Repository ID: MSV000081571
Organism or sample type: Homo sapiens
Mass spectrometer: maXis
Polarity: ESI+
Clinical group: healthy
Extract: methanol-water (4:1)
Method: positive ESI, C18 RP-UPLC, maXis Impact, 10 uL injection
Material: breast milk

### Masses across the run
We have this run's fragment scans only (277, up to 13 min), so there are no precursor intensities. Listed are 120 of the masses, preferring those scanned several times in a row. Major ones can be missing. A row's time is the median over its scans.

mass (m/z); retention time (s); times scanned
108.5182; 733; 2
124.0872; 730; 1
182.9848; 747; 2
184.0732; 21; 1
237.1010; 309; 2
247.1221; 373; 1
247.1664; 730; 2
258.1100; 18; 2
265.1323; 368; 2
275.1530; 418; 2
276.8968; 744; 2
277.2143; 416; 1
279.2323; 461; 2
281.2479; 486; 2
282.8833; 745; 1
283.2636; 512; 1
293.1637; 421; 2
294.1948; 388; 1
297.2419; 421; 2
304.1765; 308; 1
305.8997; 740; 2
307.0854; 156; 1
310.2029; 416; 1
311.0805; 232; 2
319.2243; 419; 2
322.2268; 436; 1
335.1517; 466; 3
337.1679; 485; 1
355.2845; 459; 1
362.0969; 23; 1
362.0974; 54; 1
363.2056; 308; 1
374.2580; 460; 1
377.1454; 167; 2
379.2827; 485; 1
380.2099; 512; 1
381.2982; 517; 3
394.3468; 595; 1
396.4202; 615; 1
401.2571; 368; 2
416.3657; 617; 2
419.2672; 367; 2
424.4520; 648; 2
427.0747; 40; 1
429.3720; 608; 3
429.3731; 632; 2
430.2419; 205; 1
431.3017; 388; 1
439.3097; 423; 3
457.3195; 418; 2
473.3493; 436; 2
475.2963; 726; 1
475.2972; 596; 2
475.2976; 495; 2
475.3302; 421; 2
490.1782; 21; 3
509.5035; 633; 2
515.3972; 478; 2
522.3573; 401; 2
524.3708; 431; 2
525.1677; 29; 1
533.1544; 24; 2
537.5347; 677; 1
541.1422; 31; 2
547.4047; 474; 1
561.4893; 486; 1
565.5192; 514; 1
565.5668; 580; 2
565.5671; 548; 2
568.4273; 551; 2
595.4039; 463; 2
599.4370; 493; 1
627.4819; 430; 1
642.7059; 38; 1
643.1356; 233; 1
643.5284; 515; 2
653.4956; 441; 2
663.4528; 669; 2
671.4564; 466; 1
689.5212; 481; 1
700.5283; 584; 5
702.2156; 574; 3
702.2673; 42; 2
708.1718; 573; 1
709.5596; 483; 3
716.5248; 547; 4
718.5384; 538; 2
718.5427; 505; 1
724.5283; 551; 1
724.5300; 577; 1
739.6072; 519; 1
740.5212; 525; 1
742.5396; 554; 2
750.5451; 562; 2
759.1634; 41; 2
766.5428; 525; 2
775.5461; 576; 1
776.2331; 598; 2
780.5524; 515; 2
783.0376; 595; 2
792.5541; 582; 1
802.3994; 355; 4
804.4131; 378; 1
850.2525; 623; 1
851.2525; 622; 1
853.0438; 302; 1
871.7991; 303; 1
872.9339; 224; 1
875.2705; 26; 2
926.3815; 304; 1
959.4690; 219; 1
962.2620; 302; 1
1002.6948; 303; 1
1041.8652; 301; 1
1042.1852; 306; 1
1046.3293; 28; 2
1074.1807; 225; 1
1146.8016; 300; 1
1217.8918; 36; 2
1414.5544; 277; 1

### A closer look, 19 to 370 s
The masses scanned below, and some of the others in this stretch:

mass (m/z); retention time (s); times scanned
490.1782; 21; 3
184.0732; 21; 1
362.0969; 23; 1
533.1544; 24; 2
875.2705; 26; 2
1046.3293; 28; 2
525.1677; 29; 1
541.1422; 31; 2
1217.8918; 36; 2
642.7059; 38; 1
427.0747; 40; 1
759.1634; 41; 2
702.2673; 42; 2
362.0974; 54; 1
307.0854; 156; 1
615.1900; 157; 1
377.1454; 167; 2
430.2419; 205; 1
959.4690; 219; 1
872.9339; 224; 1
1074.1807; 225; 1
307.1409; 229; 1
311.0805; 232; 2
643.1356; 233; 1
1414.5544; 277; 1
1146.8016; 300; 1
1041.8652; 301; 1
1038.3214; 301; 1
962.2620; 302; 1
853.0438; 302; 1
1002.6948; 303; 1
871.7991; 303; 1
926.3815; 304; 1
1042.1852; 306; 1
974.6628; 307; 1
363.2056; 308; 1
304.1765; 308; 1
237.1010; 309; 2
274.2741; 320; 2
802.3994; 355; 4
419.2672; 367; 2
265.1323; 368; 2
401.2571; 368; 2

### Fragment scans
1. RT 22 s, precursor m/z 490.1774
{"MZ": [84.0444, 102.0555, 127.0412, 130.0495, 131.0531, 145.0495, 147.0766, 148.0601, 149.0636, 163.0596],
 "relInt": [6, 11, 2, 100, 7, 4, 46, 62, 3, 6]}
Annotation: Likely magnesium adduct ion: MgC17H30N4O11+. Confidence 0.56.

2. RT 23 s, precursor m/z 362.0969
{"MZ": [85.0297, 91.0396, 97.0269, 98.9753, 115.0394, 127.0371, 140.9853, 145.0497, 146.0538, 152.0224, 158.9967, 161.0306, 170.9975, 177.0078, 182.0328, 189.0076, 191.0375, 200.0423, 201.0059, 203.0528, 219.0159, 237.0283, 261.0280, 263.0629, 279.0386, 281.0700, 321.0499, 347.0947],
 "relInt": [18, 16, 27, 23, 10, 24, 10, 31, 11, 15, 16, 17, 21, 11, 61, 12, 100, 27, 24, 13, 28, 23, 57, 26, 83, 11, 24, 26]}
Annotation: Neutral losses: C6H12O6 to 182.0328. Small ions: 115.0394 C5H7O3+, 91.0396 C3H7O3+. No formula scored well. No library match.

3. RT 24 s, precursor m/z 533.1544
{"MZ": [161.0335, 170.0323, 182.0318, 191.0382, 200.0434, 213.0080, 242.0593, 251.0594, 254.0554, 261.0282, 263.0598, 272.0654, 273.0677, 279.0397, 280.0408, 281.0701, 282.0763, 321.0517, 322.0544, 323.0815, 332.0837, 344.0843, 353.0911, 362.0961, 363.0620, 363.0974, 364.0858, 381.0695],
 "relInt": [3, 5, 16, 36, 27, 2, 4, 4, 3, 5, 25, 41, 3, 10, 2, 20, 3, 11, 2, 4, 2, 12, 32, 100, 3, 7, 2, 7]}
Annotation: Neutral losses: C6H12O6 to 353.0911. Formula candidates: C20H29N4O11S+, score 0.15. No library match.

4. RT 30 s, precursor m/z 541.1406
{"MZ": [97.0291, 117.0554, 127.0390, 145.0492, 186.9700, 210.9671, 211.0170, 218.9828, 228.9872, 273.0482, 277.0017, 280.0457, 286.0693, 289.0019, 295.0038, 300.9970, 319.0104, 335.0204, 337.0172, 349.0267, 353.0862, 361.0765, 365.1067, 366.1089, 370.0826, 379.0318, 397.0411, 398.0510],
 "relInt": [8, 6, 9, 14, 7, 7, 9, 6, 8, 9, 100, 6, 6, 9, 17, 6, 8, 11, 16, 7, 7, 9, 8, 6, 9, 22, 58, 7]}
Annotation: Small ions: 127.0390 C6H7O3+, 117.0554 C5H9O3+, 97.0291 C5H5O2+. No formula scored well. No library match.

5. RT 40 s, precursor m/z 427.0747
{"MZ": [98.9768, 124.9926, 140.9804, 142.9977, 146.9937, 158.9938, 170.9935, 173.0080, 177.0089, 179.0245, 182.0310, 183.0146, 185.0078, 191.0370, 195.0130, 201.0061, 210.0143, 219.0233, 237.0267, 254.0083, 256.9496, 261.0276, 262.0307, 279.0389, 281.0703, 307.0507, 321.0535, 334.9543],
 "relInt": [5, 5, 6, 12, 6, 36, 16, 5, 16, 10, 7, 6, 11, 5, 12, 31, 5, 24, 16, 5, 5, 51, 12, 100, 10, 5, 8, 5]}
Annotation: Small ions: 142.9977 C5H3O5+. Formula candidates: C16H19N4O6S2+, score 0.13. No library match.

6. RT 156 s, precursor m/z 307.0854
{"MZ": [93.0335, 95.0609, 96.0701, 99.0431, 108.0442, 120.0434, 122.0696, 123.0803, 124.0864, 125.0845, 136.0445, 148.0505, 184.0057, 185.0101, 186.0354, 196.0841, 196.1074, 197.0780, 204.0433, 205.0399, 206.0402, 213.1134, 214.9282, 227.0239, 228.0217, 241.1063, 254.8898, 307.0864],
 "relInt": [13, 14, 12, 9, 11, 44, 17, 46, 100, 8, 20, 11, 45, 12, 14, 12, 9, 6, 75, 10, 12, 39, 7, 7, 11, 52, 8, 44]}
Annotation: [M+H]+ of C13H14N4O3S; best candidate, uncertain: Cc1cc(C)nc(NS(=O)(=O)c2ccc(NC=O)cc2)n1. Confidence 0.70. Class: Benzene and substituted derivatives.
Fragment ions: m/z 93.0335 C6H5O+; m/z 95.0609 C5H7N2+; m/z 108.0442 C6H6NO+; m/z 123.0803 C8H11O+; m/z 124.0864 C6H10N3+; m/z 148.0505 C7H6N3O+; m/z 184.0057 C7H6NO3S+; m/z 186.0354 C8H10O3S+•; m/z 196.0841 C9H12N2O3+•; m/z 204.0433 C6H10N3O3S+; m/z 206.0402 C11H10O2S+•; m/z 213.1134 C12H13N4+; m/z 227.0239 C7H7N4O3S+; m/z 228.0217 C11H6N3OS+; m/z 307.0864 precursor
Possible structures for C13H14N4O3S [M+H]+ (probability): Cc1cc(C)nc(NS(=O)(=O)c2ccc(NC=O)cc2)n1 (0.70); not listed (0.30)

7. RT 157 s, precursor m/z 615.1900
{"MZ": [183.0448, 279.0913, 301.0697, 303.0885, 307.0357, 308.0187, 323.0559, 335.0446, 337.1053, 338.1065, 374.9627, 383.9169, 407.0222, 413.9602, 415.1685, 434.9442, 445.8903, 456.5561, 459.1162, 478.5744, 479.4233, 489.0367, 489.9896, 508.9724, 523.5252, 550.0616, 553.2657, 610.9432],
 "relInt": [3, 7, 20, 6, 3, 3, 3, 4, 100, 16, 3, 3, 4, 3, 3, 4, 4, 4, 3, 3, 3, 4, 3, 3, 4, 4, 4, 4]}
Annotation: No formula scored well. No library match.

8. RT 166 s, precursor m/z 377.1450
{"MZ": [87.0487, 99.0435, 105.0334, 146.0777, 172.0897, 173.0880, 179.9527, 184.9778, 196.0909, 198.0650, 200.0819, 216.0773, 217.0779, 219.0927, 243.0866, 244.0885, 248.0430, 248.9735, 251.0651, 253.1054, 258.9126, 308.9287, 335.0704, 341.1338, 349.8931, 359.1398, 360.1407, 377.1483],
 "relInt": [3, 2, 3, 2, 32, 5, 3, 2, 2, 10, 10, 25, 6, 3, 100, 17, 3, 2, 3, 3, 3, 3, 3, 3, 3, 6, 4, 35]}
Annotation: [M+H]+ of C17H20N4O6; best candidate, uncertain: Riboflavin, Cc1cc2nc3c(=O)[nH]c(=O)nc-3n(CC(O)C(O)C(O)CO)c2cc1C. Confidence 0.54. Class: Pteridines and derivatives. This scan alone may not settle the call.
Fragment ions: m/z 200.0819 C11H10N3O+; m/z 216.0773 C11H10N3O2+; m/z 377.1483 precursor
Possible structures for C17H20N4O6 [M+H]+ (probability): Riboflavin, Cc1cc2nc3c(=O)[nH]c(=O)nc-3n(CC(O)C(O)C(O)CO)c2cc1C (0.54); Cc1ccc2c(nc3c(=O)[nH]c(=O)nc-3n2CC(O)C(O)C(O)CO)c1C (0.07); not listed (0.39)

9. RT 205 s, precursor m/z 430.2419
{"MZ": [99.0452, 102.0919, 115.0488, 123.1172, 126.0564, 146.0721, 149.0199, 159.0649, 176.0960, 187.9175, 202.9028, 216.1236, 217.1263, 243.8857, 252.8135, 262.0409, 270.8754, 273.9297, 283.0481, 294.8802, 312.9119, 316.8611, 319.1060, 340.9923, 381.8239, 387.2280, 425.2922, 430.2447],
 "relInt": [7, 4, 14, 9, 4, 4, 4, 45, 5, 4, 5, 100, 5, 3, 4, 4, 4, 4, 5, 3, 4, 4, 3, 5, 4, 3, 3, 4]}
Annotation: Tentative composition C21H36NO8+. This scan alone may not settle the call. Confidence 0.75.
Fragment ions: m/z 123.1172 C9H15+; m/z 159.0649 C7H11O4+; m/z 216.1236 C10H18NO4+; m/z 430.2447 precursor

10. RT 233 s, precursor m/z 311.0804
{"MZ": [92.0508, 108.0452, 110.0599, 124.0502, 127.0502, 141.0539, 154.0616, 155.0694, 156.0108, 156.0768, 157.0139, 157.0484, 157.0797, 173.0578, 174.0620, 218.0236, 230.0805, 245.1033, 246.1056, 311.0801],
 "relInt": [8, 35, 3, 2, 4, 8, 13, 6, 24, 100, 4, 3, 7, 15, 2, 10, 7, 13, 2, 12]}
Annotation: [M+H]+ of C12H14N4O4S, probably Sulfadimethoxine, COc1cc(NS(=O)(=O)c2ccc(N)cc2)nc(OC)n1. Confidence 0.79. Class: Benzene and substituted derivatives.
Fragment ions: m/z 108.0452 C6H6NO+; m/z 141.0539 C7H9O3+; m/z 154.0616 C6H8N3O2+ (*Nc1cc(OC)nc(OC)n1); m/z 155.0694 C8H11O3+; m/z 156.0108 C6H6NO2S+ (*S(=O)(=O)c1ccc(N)cc1); m/z 156.0768 C6H10N3O2+ (*Nc1cc(OC)nc(OC)n1); m/z 173.0578 C9H7N3O+•; m/z 218.0236 C6H8N3O4S+ (*S(=O)(=O)Nc1cc(OC)nc(OC)n1); m/z 245.1033 C12H13N4O2+; m/z 311.0801 precursor
Possible structures for C12H14N4O4S [M+H]+ (probability): Sulfadimethoxine, COc1cc(NS(=O)(=O)c2ccc(N)cc2)nc(OC)n1 (0.79); sulphamoprine, COc1cc(OC)nc(NS(=O)(=O)c2ccc(N)cc2)n1 (0.09); Sulfadoxine, COc1ncnc(NS(=O)(=O)c2ccc(N)cc2)c1OC (0.05); not listed (0.07)

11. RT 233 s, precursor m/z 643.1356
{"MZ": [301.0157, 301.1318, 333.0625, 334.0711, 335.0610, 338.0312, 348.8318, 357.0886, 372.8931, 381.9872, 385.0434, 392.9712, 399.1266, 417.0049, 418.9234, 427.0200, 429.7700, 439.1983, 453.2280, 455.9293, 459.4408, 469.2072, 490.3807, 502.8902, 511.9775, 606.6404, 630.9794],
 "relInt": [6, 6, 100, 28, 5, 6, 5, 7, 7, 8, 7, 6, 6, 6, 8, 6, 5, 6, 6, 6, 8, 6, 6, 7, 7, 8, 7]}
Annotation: Appears at about the same time as scan 10, and the two masses fit one molecule, C12H14N4O4S, as [M+H]+ there and [2M+Na]+ here. The ion is then C24H28N8NaO8S2+.
Fragment ions: m/z 469.2072 C23H26N8NaO2+

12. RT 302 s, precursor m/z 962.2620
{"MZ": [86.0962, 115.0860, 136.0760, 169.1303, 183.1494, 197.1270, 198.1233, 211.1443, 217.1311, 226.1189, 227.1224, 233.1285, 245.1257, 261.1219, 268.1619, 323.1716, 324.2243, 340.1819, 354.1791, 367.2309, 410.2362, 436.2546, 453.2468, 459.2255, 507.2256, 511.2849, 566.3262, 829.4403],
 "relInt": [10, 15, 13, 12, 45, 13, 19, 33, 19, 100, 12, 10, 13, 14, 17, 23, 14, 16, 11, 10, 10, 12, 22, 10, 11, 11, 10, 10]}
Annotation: Small ions: 136.0760 C8H10NO+, 115.0860 C5H11N2O+, 86.0962 C5H12N+. No formula scored well. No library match.

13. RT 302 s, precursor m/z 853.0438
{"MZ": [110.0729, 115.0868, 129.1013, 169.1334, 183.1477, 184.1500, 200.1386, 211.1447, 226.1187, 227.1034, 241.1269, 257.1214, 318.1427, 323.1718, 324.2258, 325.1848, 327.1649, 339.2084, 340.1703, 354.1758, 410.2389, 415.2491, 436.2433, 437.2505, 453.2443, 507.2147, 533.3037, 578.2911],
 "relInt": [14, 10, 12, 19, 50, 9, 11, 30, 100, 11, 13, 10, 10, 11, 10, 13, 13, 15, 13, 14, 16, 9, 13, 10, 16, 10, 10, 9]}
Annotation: Small ions: 115.0868 C5H11N2O+. No formula scored well. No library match.

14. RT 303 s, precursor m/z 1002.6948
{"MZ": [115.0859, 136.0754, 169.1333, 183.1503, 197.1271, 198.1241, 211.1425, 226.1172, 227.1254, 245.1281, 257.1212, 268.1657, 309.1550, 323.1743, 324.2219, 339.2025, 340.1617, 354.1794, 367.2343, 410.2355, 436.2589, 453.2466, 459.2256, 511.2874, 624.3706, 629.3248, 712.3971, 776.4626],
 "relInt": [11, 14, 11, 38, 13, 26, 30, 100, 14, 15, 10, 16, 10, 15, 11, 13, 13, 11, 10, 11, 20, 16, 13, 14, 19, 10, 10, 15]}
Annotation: Small ions: 115.0859 C5H11N2O+. No formula scored well. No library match.

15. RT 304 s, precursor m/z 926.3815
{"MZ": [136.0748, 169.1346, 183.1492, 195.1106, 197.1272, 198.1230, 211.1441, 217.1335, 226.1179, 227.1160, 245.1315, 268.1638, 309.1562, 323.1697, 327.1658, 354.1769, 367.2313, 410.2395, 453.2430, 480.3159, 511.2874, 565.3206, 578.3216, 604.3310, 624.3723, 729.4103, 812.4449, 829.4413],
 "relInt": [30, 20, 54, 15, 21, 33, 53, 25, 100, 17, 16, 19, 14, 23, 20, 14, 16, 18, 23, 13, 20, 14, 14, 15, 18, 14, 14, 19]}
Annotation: No formula scored well. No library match.

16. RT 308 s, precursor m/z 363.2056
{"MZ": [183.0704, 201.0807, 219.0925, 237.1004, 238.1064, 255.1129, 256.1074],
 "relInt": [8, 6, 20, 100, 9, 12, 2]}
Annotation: Formula candidates: C15H31N4O4S+, score 0.29. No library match.

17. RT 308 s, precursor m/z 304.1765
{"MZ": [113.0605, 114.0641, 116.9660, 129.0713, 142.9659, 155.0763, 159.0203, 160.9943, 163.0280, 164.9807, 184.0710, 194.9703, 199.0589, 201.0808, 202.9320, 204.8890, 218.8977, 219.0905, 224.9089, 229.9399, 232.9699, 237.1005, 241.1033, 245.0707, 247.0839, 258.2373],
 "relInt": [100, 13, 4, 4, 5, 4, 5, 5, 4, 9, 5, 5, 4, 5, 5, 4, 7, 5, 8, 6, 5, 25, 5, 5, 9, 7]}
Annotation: C14H26NO6+; most likely C14H22O6 as [M+NH4]+. No structure assigned. This scan alone may not settle the call. Confidence 0.78.
Fragment ions: m/z 113.0605 C6H9O2+
Possible structures for C14H22O6 [M+NH4]+ (probability): C=C(C)C(=O)OCCOCCOCCOC(=O)C(=C)C (0.45); not listed (0.55)

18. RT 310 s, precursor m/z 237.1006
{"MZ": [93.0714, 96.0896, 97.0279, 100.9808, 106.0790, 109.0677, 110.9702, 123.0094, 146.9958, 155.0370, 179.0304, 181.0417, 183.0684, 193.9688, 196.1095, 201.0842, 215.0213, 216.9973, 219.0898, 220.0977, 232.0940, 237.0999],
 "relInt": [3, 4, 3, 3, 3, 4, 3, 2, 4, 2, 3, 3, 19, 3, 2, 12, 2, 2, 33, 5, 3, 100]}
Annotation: Neutral losses: H2O to 219.0898, 3 H2O to 183.0684. No formula scored well. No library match.

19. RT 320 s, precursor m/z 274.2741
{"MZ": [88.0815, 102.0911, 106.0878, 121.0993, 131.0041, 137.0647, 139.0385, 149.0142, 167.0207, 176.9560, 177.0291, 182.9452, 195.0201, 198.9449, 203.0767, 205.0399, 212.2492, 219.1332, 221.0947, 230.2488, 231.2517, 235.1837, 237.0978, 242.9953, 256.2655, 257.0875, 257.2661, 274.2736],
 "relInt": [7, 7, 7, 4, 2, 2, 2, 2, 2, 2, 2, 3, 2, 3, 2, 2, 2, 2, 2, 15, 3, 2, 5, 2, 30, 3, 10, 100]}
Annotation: Tentative composition C16H36NO2+.

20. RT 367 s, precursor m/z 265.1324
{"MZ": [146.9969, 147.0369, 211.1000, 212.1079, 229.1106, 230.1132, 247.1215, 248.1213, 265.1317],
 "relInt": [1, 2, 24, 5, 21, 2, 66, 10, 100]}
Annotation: Neutral losses: H2O to 247.1215, 2 H2O to 229.1106, 3 H2O to 211.1000. No formula scored well. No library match.

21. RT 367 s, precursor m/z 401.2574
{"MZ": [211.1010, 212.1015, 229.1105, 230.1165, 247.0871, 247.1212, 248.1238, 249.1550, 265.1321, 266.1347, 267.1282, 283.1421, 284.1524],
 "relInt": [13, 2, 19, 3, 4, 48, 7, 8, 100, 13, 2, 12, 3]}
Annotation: Formula candidates: C19H37N4O3S+, score 0.22. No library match.

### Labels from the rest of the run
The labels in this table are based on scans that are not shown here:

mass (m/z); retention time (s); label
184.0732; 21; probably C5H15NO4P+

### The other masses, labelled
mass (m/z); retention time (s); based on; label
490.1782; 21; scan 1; probably a magnesium adduct ion
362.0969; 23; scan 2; not assigned
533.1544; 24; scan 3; not assigned
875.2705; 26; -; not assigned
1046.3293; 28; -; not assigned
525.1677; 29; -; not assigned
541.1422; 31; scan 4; not assigned
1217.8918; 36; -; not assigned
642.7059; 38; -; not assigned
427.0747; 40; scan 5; not assigned
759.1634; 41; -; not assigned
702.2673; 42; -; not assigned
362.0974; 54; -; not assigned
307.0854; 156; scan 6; tentatively Cc1cc(C)nc(NS(=O)(=O)c2ccc(NC=O)cc2)n1, C13H14N4O3S [M+H]+
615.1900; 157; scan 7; not assigned
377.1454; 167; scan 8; tentatively Riboflavin, C17H20N4O6 [M+H]+
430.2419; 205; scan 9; tentatively C21H36NO8+
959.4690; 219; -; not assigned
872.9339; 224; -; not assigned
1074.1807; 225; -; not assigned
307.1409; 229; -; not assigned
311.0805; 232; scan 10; likely Sulfadimethoxine, C12H14N4O4S [M+H]+, often an added standard
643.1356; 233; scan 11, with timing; probably [2M+Na]+ of the molecule that gives 311.0805 (likely Sulfadimethoxine), often an added standard
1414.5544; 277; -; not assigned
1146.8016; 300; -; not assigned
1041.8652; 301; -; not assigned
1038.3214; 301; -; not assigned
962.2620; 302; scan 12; not assigned
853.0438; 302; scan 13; not assigned
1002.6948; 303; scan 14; not assigned
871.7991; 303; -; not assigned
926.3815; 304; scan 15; not assigned
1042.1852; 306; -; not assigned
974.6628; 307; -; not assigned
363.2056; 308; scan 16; not assigned
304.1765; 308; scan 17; probably C14H22O6 [M+NH4]+
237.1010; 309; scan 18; not assigned
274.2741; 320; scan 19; tentatively C16H36NO2+
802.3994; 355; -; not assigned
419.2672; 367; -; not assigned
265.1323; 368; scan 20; not assigned
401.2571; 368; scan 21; not assigned

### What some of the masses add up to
- At 232 s, 2 masses probably come from one molecule, likely Sulfadimethoxine (C12H14N4O4S), often an added standard: 311.0805 [M+H]+ and 643.1356 [2M+Na]+.